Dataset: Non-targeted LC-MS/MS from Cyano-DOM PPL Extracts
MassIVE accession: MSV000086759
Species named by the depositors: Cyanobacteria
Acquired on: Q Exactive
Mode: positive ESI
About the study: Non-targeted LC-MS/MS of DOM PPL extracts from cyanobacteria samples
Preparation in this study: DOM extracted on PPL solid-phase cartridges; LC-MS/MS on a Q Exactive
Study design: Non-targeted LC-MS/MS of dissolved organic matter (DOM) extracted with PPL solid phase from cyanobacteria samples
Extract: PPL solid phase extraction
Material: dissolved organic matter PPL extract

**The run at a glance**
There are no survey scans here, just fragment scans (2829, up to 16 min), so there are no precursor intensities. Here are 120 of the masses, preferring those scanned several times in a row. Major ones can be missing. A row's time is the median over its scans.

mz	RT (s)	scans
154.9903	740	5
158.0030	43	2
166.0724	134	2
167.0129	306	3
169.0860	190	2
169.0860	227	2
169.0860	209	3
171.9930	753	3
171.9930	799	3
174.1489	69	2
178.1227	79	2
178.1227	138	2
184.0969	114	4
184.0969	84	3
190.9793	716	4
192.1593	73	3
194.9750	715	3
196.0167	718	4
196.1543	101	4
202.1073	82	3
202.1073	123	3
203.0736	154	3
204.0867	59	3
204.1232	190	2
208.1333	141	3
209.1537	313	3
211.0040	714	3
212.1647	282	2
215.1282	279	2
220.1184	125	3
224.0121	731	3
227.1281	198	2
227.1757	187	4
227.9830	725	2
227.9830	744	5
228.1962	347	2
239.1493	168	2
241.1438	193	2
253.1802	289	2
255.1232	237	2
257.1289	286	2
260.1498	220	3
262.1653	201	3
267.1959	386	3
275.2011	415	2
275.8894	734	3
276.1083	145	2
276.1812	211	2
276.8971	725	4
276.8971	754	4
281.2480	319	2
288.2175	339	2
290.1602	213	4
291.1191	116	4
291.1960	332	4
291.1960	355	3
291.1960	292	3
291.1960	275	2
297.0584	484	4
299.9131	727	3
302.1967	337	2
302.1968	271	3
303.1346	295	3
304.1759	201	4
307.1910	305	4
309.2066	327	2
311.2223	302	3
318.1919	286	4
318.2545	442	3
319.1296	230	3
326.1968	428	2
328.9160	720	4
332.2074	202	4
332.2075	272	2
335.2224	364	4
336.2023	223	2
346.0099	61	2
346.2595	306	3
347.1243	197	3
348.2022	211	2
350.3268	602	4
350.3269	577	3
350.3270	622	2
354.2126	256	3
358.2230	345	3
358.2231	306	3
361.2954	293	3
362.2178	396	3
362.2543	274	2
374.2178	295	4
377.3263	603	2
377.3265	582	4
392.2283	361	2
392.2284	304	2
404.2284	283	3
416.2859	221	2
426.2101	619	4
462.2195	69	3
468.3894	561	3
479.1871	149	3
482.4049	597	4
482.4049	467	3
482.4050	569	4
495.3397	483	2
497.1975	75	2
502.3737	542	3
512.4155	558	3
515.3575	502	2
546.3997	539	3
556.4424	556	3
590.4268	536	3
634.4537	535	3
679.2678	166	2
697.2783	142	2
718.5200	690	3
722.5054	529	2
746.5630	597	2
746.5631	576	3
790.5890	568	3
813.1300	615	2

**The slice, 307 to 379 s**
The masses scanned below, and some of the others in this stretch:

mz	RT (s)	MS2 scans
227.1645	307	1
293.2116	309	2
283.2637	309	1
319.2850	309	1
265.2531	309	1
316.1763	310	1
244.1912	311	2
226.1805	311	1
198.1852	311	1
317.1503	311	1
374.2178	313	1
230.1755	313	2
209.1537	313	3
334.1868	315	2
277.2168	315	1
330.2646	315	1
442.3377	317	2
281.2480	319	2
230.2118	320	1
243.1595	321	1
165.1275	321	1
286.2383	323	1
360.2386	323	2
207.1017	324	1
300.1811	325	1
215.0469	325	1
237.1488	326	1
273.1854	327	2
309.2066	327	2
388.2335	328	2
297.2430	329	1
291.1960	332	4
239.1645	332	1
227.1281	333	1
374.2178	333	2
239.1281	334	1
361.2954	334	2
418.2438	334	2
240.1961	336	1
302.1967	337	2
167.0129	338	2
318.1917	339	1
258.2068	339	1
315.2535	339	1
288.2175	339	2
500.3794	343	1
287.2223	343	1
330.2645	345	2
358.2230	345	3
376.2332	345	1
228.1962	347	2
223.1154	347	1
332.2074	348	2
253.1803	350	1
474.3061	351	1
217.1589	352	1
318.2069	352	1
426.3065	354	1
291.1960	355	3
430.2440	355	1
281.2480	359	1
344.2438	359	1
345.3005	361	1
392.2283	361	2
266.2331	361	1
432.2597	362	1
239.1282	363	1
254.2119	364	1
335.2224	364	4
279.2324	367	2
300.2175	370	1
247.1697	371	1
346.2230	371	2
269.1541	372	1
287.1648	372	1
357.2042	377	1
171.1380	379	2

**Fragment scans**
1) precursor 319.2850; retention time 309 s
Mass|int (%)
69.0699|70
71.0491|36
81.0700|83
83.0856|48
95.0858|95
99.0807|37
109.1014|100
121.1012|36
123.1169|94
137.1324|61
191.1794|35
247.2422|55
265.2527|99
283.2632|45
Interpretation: C18H39O4+; most likely C18H38O4 as [M+H]+. No structure assigned. (p = 0.94).
Peak formulas, by exact mass: m/z 69.0699 C5H9+; m/z 71.0491 C4H7O+; m/z 81.0700 C6H9+; m/z 83.0856 C6H11+; m/z 95.0858 C7H11+; m/z 99.0807 C6H11O+; m/z 109.1014 C8H13+; m/z 121.1012 C9H13+; m/z 123.1169 C9H15+; m/z 137.1324 C10H17+; m/z 247.2422 C18H31+; m/z 265.2527 C18H33O+ (3 H2O lost); m/z 283.2632 C18H35O2+ (2 H2O lost)

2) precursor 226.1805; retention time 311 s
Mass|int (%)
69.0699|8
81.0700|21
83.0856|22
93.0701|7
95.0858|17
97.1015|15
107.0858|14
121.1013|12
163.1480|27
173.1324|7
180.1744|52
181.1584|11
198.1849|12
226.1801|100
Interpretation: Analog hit: FA 13:1;O2 | [M+H-H2O]+ | delta -0.9840 | +HN -O. That gives C13H24NO2+. Probably O replaced by NH (such as acid to amide); the site is not known. The scaffold is a hypothesis.
Peak formulas, by exact mass: m/z 69.0699 C5H9+; m/z 81.0700 C6H9+; m/z 83.0856 C6H11+; m/z 93.0701 C7H9+; m/z 95.0858 C7H11+; m/z 97.1015 C7H13+; m/z 107.0858 C8H11+; m/z 121.1013 C9H13+; m/z 163.1480 C12H19+ (CH5NO2 lost); m/z 180.1744 C12H22N+ (CH2O2 lost); m/z 181.1584 C12H21O+ (CH3NO lost); m/z 226.1801 C13H24NO2+ (precursor)

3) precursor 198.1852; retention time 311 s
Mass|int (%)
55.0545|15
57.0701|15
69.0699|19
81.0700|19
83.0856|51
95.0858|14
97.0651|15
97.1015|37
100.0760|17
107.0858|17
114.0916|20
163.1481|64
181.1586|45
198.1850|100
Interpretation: Composition C12H24NO+; not identified further. (p = 1.00).
Peak formulas, by exact mass: m/z 55.0545 C4H7+; m/z 57.0701 C4H9+; m/z 69.0699 C5H9+; m/z 81.0700 C6H9+; m/z 83.0856 C6H11+; m/z 95.0858 C7H11+; m/z 97.0651 C6H9O+; m/z 97.1015 C7H13+; m/z 100.0760 C5H10NO+ (C7H14 lost); m/z 107.0858 C8H11+; m/z 114.0916 C6H12NO+ (C6H12 lost); m/z 163.1481 C12H19+ (H2O + NH3 lost); m/z 181.1586 C12H21O+ (NH3 lost); m/z 198.1850 C12H24NO+ (precursor)

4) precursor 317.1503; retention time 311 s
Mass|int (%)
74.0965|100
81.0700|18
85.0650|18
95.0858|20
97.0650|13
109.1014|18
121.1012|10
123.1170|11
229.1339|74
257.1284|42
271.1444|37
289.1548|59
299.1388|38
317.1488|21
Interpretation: Ion formula probably C17H21N2O4+. (p = 0.78).
Peak formulas, by exact mass: m/z 74.0965 C4H12N+; m/z 81.0700 C6H9+; m/z 85.0650 C5H9O+; m/z 95.0858 C7H11+; m/z 97.0650 C6H9O+; m/z 109.1014 C8H13+; m/z 121.1012 C9H13+; m/z 123.1170 C9H15+; m/z 229.1339 C14H17N2O+ (C3H4O3 lost); m/z 257.1284 C15H17N2O2+ (C2H4O2 lost); m/z 271.1444 C16H19N2O2+ (CH2O2 lost); m/z 289.1548 C16H21N2O3+ (CO lost); m/z 299.1388 C17H19N2O3+ (H2O lost); m/z 317.1488 C17H21N2O4+ (precursor)

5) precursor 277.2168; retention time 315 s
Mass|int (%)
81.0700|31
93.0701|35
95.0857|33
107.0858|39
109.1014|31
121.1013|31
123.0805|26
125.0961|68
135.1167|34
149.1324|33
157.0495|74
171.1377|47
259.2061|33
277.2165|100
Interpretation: Composition C18H29O2+; not identified further. (p = 1.00).
Peak formulas, by exact mass: m/z 81.0700 C6H9+; m/z 93.0701 C7H9+; m/z 95.0857 C7H11+; m/z 107.0858 C8H11+; m/z 109.1014 C8H13+; m/z 121.1013 C9H13+; m/z 123.0805 C8H11O+; m/z 125.0961 C8H13O+; m/z 135.1167 C10H15+; m/z 149.1324 C11H17+; m/z 171.1377 C10H19O2+; m/z 259.2061 C18H27O+ (H2O lost); m/z 277.2165 C18H29O2+ (precursor)

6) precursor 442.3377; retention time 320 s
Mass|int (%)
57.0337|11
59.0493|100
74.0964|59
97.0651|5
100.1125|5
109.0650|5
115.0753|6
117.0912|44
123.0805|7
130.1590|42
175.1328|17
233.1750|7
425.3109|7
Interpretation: Composition C21H48NO8+; not identified further. (p = 0.97). Class: Organooxygen compounds.
Peak formulas, by exact mass: m/z 57.0337 C3H5O+; m/z 59.0493 C3H7O+; m/z 97.0651 C6H9O+; m/z 109.0650 C7H9O+; m/z 115.0753 C6H11O2+; m/z 117.0912 C6H13O2+; m/z 123.0805 C8H11O+; m/z 175.1328 C9H19O3+; m/z 233.1750 C12H25O4+; m/z 425.3109 C21H45O8+ (NH3 lost)

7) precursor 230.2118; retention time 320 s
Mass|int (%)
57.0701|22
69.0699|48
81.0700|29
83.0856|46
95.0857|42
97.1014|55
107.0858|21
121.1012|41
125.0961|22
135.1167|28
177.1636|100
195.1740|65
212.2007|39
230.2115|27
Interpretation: Composition C13H28NO2+; not identified further. (p = 0.99). Class: Fatty Acyls.
Peak formulas, by exact mass: m/z 57.0701 C4H9+; m/z 69.0699 C5H9+; m/z 81.0700 C6H9+; m/z 83.0856 C6H11+; m/z 95.0857 C7H11+; m/z 97.1014 C7H13+; m/z 107.0858 C8H11+; m/z 121.1012 C9H13+; m/z 125.0961 C8H13O+; m/z 135.1167 C10H15+; m/z 177.1636 C13H21+ (2 H2O + NH3 lost); m/z 195.1740 C13H23O+ (H2O + NH3 lost); m/z 212.2007 C13H26NO+ (H2O lost); m/z 230.2115 C13H28NO2+ (precursor)

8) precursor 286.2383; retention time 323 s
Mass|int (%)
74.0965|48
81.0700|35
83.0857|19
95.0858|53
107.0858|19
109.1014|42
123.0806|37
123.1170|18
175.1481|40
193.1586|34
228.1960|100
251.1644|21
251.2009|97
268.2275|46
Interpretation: Composition C16H32NO3+; not identified further. (p = 0.97).
Peak formulas, by exact mass: m/z 74.0965 C4H12N+; m/z 81.0700 C6H9+; m/z 83.0857 C6H11+; m/z 95.0858 C7H11+; m/z 107.0858 C8H11+; m/z 109.1014 C8H13+; m/z 123.0806 C8H11O+; m/z 123.1170 C9H15+; m/z 175.1481 C13H19+; m/z 193.1586 C13H21O+; m/z 228.1960 C13H26NO2+ (C3H6O lost); m/z 251.2009 C16H27O2+ (H2O + NH3 lost); m/z 268.2275 C16H30NO2+ (H2O lost)

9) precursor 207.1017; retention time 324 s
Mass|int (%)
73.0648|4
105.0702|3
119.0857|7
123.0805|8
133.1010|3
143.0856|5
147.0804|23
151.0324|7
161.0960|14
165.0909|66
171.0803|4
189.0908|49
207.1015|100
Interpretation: Composition C12H15O3+; not identified further. (p = 1.00).
Peak formulas, by exact mass: m/z 73.0648 C4H9O+; m/z 105.0702 C8H9+; m/z 119.0857 C9H11+ (C3H4O3 lost); m/z 123.0805 C8H11O+ (C4H4O2 lost); m/z 133.1010 C10H13+ (C2H2O3 lost); m/z 143.0856 C11H11+ (CH2O2 + H2O lost); m/z 147.0804 C10H11O+ (C2H4O2 lost); m/z 161.0960 C11H13O+ (CH2O2 lost); m/z 165.0909 C10H13O2+ (C2H2O lost); m/z 171.0803 C12H11O+ (2 H2O lost); m/z 189.0908 C12H13O2+ (H2O lost); m/z 207.1015 C12H15O3+ (precursor)

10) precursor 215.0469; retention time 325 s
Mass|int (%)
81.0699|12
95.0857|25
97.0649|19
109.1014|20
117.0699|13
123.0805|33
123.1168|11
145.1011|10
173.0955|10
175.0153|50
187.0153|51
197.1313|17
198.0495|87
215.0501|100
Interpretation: Mass differences fit C2H4 to 187.0153, H3PO4 to 117.0699. Fragments with one fitting formula: 117.0699 C9H9+, 97.0649 C6H9O+, 95.0857 C7H11+, 81.0699 C6H9+. No formula scored well. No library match.

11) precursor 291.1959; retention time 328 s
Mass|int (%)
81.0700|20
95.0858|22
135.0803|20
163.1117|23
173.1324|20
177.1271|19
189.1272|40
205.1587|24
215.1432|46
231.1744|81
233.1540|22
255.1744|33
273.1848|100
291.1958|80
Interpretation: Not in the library, but it fragments like Medrysone (CC(=O)C1CCC2C3CC(C)C4=CC(=O)CCC4(C)C3C(O)CC12C) offset by -54.0470 = -C4H6. Formula C18H26O3, [M+H]+. The formula is firmer than the structure.
Peak formulas, by exact mass: m/z 81.0700 C6H9+; m/z 95.0858 C7H11+; m/z 135.0803 C9H11O+; m/z 163.1117 C11H15O+; m/z 173.1324 C13H17+; m/z 177.1271 C12H17O+; m/z 189.1272 C13H17O+; m/z 215.1432 C15H19O+ (C3H8O2 lost); m/z 231.1744 C16H23O+ (C2H4O2 lost); m/z 255.1744 C18H23O+ (2 H2O lost); m/z 273.1848 C18H25O2+ (H2O lost); m/z 291.1958 C18H27O3+ (precursor)

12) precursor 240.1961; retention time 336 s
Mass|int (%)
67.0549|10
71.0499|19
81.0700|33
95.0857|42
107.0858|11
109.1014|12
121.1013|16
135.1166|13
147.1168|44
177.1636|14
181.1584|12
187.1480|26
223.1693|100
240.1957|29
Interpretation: Composition C14H26NO2+; not identified further. (p = 0.99).
Peak formulas, by exact mass: m/z 67.0549 C5H7+; m/z 71.0499 C4H7O+; m/z 81.0700 C6H9+; m/z 95.0857 C7H11+; m/z 107.0858 C8H11+; m/z 109.1014 C8H13+; m/z 121.1013 C9H13+; m/z 135.1166 C10H15+; m/z 147.1168 C11H15+; m/z 177.1636 C13H21+ (CH5NO2 lost); m/z 181.1584 C12H21O+ (C2H5NO lost); m/z 187.1480 C14H19+ (2 H2O + NH3 lost); m/z 223.1693 C14H23O2+ (NH3 lost); m/z 240.1957 C14H26NO2+ (precursor)

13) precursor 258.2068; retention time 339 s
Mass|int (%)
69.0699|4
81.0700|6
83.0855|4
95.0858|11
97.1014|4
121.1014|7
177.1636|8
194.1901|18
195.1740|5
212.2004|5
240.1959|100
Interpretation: C14H28NO3+; most likely C14H27NO3 as [M+H]+. No structure assigned. (p = 0.99). Class: Fatty Acyls.
Candidates for C14H27NO3 [M+H]+, with the chance of each: 14-amino-14-oxotetradecanoic acid, NC(=O)CCCCCCCCCCCCC(=O)O (in silico), p=0.12; 14-amino-7-oxotetradecanoic acid, NCCCCCCCC(=O)CCCCCC(=O)O, p=0.06; something else, p=0.82
Peak formulas, by exact mass: m/z 69.0699 C5H9+; m/z 81.0700 C6H9+; m/z 83.0855 C6H11+; m/z 95.0858 C7H11+; m/z 97.1014 C7H13+; m/z 121.1014 C9H13+; m/z 177.1636 C13H21+; m/z 194.1901 C13H24N+ (CH2O2 + H2O lost); m/z 195.1740 C13H23O+ (CH5NO2 lost); m/z 212.2004 C13H26NO+ (CH2O2 lost); m/z 240.1959 C14H26NO2+ (H2O lost)

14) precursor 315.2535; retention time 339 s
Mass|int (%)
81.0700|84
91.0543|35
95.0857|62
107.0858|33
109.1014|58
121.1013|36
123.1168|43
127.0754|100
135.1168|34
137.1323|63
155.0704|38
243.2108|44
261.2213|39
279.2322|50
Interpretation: C18H35O4+; most likely C18H34O4 as [M+H]+. No structure assigned. (p = 0.85).
Peak formulas, by exact mass: m/z 81.0700 C6H9+; m/z 91.0543 C7H7+; m/z 95.0857 C7H11+; m/z 107.0858 C8H11+; m/z 109.1014 C8H13+; m/z 121.1013 C9H13+; m/z 123.1168 C9H15+; m/z 127.0754 C7H11O2+; m/z 135.1168 C10H15+; m/z 137.1323 C10H17+; m/z 155.0704 C8H11O3+; m/z 243.2108 C18H27+; m/z 261.2213 C18H29O+ (3 H2O lost); m/z 279.2322 C18H31O2+ (2 H2O lost)

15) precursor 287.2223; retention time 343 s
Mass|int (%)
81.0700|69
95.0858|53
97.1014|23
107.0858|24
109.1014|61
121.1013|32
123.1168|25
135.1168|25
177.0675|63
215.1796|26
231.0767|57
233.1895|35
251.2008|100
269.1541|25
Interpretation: C16H31O4+; most likely C16H30O4 as [M+H]+. No structure assigned. (p = 0.95).
Peak formulas, by exact mass: m/z 81.0700 C6H9+; m/z 95.0858 C7H11+; m/z 97.1014 C7H13+; m/z 107.0858 C8H11+; m/z 109.1014 C8H13+; m/z 121.1013 C9H13+; m/z 123.1168 C9H15+; m/z 135.1168 C10H15+; m/z 215.1796 C16H23+; m/z 233.1895 C16H25O+ (3 H2O lost); m/z 251.2008 C16H27O2+ (2 H2O lost)

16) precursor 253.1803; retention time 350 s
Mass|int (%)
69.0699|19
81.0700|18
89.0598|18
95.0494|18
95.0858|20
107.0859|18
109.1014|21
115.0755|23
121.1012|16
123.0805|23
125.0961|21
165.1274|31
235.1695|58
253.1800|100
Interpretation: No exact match. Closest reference: b-Caryophyllene oxide, C=C1CCC2OC2(C)CCC2C1CC2(C)C ([M+H]+ 221.1900), shifted by +31.9898 (+O2). Likely C15H24O3, observed as [M+H]+. The scaffold is a hypothesis.
Peak formulas, by exact mass: m/z 69.0699 C5H9+; m/z 81.0700 C6H9+; m/z 95.0494 C6H7O+; m/z 95.0858 C7H11+; m/z 107.0859 C8H11+; m/z 109.1014 C8H13+; m/z 115.0755 C6H11O2+; m/z 121.1012 C9H13+; m/z 123.0805 C8H11O+; m/z 125.0961 C8H13O+; m/z 165.1274 C11H17O+ (C4H8O2 lost); m/z 235.1695 C15H23O2+ (H2O lost); m/z 253.1800 C15H25O3+ (precursor)

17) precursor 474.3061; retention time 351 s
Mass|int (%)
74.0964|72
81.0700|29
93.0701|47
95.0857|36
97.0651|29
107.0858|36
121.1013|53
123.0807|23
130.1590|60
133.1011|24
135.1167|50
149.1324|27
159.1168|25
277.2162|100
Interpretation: Composition C24H44NO8+; not identified further. (p = 0.96).
Peak formulas, by exact mass: m/z 81.0700 C6H9+; m/z 93.0701 C7H9+; m/z 95.0857 C7H11+; m/z 97.0651 C6H9O+; m/z 107.0858 C8H11+; m/z 121.1013 C9H13+; m/z 123.0807 C8H11O+; m/z 133.1011 C10H13+; m/z 135.1167 C10H15+; m/z 149.1324 C11H17+; m/z 159.1168 C12H15+; m/z 277.2162 C18H29O2+

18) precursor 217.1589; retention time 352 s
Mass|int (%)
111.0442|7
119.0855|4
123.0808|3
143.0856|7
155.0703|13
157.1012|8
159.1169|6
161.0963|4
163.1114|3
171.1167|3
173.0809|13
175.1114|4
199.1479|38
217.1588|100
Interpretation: Composition C15H21O+; not identified further. (p = 0.99).
Peak formulas, by exact mass: m/z 119.0855 C9H11+ (C6H10O lost); m/z 123.0808 C8H11O+ (C7H10 lost); m/z 143.0856 C11H11+ (C4H10O lost); m/z 157.1012 C12H13+ (C3H8O lost); m/z 159.1169 C12H15+ (C3H6O lost); m/z 161.0963 C11H13O+ (C4H8 lost); m/z 163.1114 C11H15O+ (C4H6 lost); m/z 171.1167 C13H15+ (C2H6O lost); m/z 175.1114 C12H15O+ (C3H6 lost); m/z 199.1479 C15H19+ (H2O lost); m/z 217.1588 C15H21O+ (precursor)

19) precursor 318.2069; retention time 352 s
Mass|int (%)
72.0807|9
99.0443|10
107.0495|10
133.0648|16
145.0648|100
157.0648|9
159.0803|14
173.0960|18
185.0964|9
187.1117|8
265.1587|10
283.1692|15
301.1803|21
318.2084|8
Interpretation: Composition C19H28NO3+; not identified further. (p = 0.98).
Peak formulas, by exact mass: m/z 99.0443 C5H7O2+; m/z 107.0495 C7H7O+; m/z 133.0648 C9H9O+; m/z 145.0648 C10H9O+; m/z 157.0648 C11H9O+; m/z 159.0803 C11H11O+; m/z 173.0960 C12H13O+; m/z 185.0964 C13H13O+; m/z 187.1117 C13H15O+; m/z 265.1587 C19H21O+ (2 H2O + NH3 lost); m/z 283.1692 C19H23O2+ (H2O + NH3 lost); m/z 301.1803 C19H25O3+ (NH3 lost); m/z 318.2084 C19H28NO3+ (precursor)

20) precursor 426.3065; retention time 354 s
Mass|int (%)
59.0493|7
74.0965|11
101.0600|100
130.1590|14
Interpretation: Ion formula probably C20H44NO8+. (p = 0.77).
Peak formulas, by exact mass: m/z 59.0493 C3H7O+; m/z 101.0600 C5H9O2+

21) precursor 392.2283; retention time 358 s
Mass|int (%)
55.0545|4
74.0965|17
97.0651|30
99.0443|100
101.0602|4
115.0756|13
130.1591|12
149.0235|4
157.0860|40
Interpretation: C18H34NO8+; most likely C18H30O8 as [M+NH4]+. No structure assigned. (p = 0.89).
Candidates for C18H30O8 [M+NH4]+, with the chance of each: CC(OCC1CO1)C(OCC1CO1)C(OCC1CO1)C(C)OCC1CO1, p=0.07; C(OCC(COCC1CO1)C(COCC1CO1)COCC1CO1)C1CO1, p=0.04; something else, p=0.89
Peak formulas, by exact mass: m/z 55.0545 C4H7+; m/z 97.0651 C6H9O+; m/z 99.0443 C5H7O2+; m/z 101.0602 C5H9O2+; m/z 115.0756 C6H11O2+; m/z 149.0235 C8H5O3+; m/z 157.0860 C8H13O3+

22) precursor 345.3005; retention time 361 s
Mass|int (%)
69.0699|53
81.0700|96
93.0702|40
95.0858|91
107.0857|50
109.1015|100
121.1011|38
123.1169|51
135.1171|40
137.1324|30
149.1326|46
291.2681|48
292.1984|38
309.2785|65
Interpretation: C20H41O4+; most likely C20H40O4 as [M+H]+. No structure assigned. (p = 0.87).
Peak formulas, by exact mass: m/z 69.0699 C5H9+; m/z 81.0700 C6H9+; m/z 93.0702 C7H9+; m/z 95.0858 C7H11+; m/z 107.0857 C8H11+; m/z 109.1015 C8H13+; m/z 121.1011 C9H13+; m/z 123.1169 C9H15+; m/z 135.1171 C10H15+; m/z 137.1324 C10H17+; m/z 149.1326 C11H17+; m/z 291.2681 C20H35O+ (3 H2O lost); m/z 309.2785 C20H37O2+ (2 H2O lost)

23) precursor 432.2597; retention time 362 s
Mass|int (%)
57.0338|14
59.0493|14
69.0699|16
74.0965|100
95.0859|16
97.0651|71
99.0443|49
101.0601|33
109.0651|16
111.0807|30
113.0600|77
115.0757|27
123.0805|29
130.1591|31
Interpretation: Ion formula probably C21H38NO8+. (p = 0.89).
Peak formulas, by exact mass: m/z 57.0338 C3H5O+; m/z 59.0493 C3H7O+; m/z 69.0699 C5H9+; m/z 95.0859 C7H11+; m/z 97.0651 C6H9O+; m/z 99.0443 C5H7O2+; m/z 101.0601 C5H9O2+; m/z 109.0651 C7H9O+; m/z 111.0807 C7H11O+; m/z 113.0600 C6H9O2+; m/z 115.0757 C6H11O2+; m/z 123.0805 C8H11O+

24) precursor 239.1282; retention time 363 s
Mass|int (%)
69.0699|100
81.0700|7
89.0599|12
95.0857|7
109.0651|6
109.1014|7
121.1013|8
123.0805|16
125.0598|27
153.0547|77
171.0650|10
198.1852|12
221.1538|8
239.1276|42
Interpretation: C13H19O4+; most likely C13H18O4 as [M+H]+. No structure assigned. (p = 0.87).
Peak formulas, by exact mass: m/z 69.0699 C5H9+; m/z 81.0700 C6H9+; m/z 89.0599 C4H9O2+; m/z 95.0857 C7H11+; m/z 109.0651 C7H9O+; m/z 109.1014 C8H13+; m/z 121.1013 C9H13+; m/z 123.0805 C8H11O+; m/z 125.0598 C7H9O2+; m/z 153.0547 C8H9O3+ (C5H10O lost); m/z 171.0650 C8H11O4+ (C5H8 lost); m/z 239.1276 C13H19O4+ (precursor)

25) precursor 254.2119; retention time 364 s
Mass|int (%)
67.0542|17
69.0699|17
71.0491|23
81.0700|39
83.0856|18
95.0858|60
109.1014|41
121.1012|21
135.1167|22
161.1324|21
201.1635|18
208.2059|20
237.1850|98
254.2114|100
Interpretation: Composition C15H28NO2+; not identified further. (p = 1.00).
Peak formulas, by exact mass: m/z 67.0542 C5H7+; m/z 69.0699 C5H9+; m/z 71.0491 C4H7O+; m/z 81.0700 C6H9+; m/z 83.0856 C6H11+; m/z 95.0858 C7H11+; m/z 109.1014 C8H13+; m/z 121.1012 C9H13+; m/z 135.1167 C10H15+; m/z 161.1324 C12H17+; m/z 201.1635 C15H21+ (2 H2O + NH3 lost); m/z 208.2059 C14H26N+ (CH2O2 lost); m/z 237.1850 C15H25O2+ (NH3 lost); m/z 254.2114 C15H28NO2+ (precursor)

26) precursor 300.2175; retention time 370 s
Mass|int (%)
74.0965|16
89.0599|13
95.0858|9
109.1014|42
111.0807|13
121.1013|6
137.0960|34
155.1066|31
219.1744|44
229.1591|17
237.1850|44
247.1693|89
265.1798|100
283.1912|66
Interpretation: Composition C16H30NO4+; not identified further. (p = 1.00).
Peak formulas, by exact mass: m/z 95.0858 C7H11+; m/z 109.1014 C8H13+; m/z 111.0807 C7H11O+; m/z 121.1013 C9H13+; m/z 137.0960 C9H13O+; m/z 155.1066 C9H15O2+; m/z 219.1744 C15H23O+; m/z 229.1591 C16H21O+; m/z 237.1850 C15H25O2+ (CH5NO2 lost); m/z 247.1693 C16H23O2+ (2 H2O + NH3 lost); m/z 265.1798 C16H25O3+ (H2O + NH3 lost); m/z 283.1912 C16H27O4+ (NH3 lost)

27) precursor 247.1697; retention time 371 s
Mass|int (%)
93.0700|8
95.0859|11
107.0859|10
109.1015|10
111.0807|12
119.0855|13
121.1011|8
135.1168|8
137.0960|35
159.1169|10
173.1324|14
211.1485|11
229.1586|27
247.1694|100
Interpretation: Composition C16H23O2+; not identified further. (p = 1.00).
Peak formulas, by exact mass: m/z 93.0700 C7H9+; m/z 95.0859 C7H11+; m/z 107.0859 C8H11+; m/z 109.1015 C8H13+; m/z 111.0807 C7H11O+; m/z 119.0855 C9H11+; m/z 121.1011 C9H13+; m/z 135.1168 C10H15+; m/z 137.0960 C9H13O+; m/z 159.1169 C12H15+ (C4H8O2 lost); m/z 173.1324 C13H17+ (C3H6O2 lost); m/z 211.1485 C16H19+ (2 H2O lost); m/z 229.1586 C16H21O+ (H2O lost); m/z 247.1694 C16H23O2+ (precursor)

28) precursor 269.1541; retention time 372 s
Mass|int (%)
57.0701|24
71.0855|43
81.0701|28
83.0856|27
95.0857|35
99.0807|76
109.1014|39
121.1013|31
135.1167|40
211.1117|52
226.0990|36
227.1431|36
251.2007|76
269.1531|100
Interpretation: Composition C18H21O2+; not identified further. (p = 0.95).
Peak formulas, by exact mass: m/z 57.0701 C4H9+; m/z 71.0855 C5H11+; m/z 81.0701 C6H9+; m/z 83.0856 C6H11+; m/z 95.0857 C7H11+; m/z 99.0807 C6H11O+; m/z 109.1014 C8H13+; m/z 121.1013 C9H13+; m/z 135.1167 C10H15+; m/z 211.1117 C15H15O+ (C3H6O lost); m/z 226.0990 C15H14O2+•; m/z 227.1431 C16H19O+ (C2H2O lost); m/z 269.1531 C18H21O2+ (precursor)

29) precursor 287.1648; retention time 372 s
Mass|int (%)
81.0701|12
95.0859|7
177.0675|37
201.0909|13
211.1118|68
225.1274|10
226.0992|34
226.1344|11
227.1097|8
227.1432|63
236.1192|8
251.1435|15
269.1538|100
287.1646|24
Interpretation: Composition C18H23O3+; not identified further. (p = 1.00).
Peak formulas, by exact mass: m/z 81.0701 C6H9+; m/z 95.0859 C7H11+; m/z 201.0909 C13H13O2+ (C5H10O lost); m/z 211.1118 C15H15O+ (C3H8O2 lost); m/z 225.1274 C16H17O+ (C2H6O2 lost); m/z 226.0992 C15H14O2+•; m/z 226.1344 C16H18O+•; m/z 227.1432 C16H19O+ (C2H4O2 lost); m/z 251.1435 C18H19O+ (2 H2O lost); m/z 269.1538 C18H21O2+ (H2O lost); m/z 287.1646 C18H23O3+ (precursor)

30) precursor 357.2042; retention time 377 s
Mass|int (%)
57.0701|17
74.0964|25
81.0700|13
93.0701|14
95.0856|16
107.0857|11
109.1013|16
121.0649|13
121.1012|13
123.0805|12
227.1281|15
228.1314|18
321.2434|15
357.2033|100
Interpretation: Ion formula probably C20H30NaO4+. (p = 0.58).
Peak formulas, by exact mass: m/z 57.0701 C4H9+; m/z 81.0700 C6H9+; m/z 93.0701 C7H9+; m/z 95.0856 C7H11+; m/z 107.0857 C8H11+; m/z 109.1013 C8H13+; m/z 121.0649 C8H9O+; m/z 121.1012 C9H13+; m/z 123.0805 C8H11O+; m/z 227.1281 C12H19O4+; m/z 357.2033 C20H30NaO4+ (precursor)

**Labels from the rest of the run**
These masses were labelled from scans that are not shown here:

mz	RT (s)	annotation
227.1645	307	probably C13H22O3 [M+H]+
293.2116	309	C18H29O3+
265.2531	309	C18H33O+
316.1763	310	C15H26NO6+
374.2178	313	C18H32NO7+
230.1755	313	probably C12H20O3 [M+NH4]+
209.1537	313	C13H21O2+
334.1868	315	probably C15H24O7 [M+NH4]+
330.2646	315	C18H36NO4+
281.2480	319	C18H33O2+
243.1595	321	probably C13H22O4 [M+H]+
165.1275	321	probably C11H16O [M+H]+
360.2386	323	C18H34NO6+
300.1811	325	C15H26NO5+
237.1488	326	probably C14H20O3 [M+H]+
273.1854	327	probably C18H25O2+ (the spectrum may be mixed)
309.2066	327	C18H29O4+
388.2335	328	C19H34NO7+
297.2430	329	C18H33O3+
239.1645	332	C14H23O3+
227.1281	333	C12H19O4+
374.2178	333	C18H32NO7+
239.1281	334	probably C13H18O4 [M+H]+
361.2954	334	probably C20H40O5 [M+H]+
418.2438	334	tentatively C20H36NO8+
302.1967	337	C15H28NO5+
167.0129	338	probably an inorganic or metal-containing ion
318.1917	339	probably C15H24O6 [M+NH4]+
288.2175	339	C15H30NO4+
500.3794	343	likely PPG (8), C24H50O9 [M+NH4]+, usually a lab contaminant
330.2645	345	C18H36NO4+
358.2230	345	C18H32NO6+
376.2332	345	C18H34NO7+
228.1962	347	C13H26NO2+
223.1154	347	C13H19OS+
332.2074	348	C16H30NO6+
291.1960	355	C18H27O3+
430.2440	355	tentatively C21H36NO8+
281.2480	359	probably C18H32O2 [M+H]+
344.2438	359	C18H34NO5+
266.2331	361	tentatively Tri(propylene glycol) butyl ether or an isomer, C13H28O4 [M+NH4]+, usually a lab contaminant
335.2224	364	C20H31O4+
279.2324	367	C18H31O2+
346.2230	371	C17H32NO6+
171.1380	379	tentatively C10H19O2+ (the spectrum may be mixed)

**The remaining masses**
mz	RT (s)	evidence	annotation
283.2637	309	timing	probably [M+H-2H2O]+ of the molecule that gives 319.2850 (C18H38O4)
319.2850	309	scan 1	probably C18H38O4 [M+H]+
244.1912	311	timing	probably [M+NH4]+ of the molecule that gives 227.1645 (C13H22O3)
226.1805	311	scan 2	C13H24NO2+
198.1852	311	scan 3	C12H24NO+
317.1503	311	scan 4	tentatively C17H21N2O4+
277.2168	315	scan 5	C18H29O2+
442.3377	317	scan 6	C21H48NO8+
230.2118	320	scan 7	C13H28NO2+
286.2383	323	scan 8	C16H32NO3+
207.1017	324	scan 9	C12H15O3+
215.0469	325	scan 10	unassigned
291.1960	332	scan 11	probably C18H26O3 [M+H]+
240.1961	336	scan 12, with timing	probably [M+H-H2O]+ of the molecule that gives 258.2068 (C14H27NO3)
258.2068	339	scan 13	probably C14H27NO3 [M+H]+
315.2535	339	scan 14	probably C18H34O4 [M+H]+
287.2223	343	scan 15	probably C16H30O4 [M+H]+
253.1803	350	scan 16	probably C15H24O3 [M+H]+
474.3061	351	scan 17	C24H44NO8+
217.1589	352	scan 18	C15H21O+
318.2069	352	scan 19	C19H28NO3+
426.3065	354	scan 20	tentatively C20H44NO8+
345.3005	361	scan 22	probably C20H40O4 [M+H]+
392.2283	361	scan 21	probably C18H30O8 [M+NH4]+
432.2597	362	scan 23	tentatively C21H38NO8+
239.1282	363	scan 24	probably C13H18O4 [M+H]+
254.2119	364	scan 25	C15H28NO2+
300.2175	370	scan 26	C16H30NO4+
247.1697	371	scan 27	C16H23O2+
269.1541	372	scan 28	C18H21O2+
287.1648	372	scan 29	C18H23O3+
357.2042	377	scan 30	tentatively C20H30NaO4+

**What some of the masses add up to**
- At 307 s, 2 masses probably come from one molecule, C13H22O3: 227.1645 [M+H]+ and 244.1912 [M+NH4]+.
- At 309 s, 2 masses probably come from one molecule, C18H38O4: 319.2850 [M+H]+ and 283.2637 [M+H-2H2O]+.
- At 339 s, 2 masses probably come from one molecule, C14H27NO3: 258.2068 [M+H]+ and 240.1961 [M+H-H2O]+.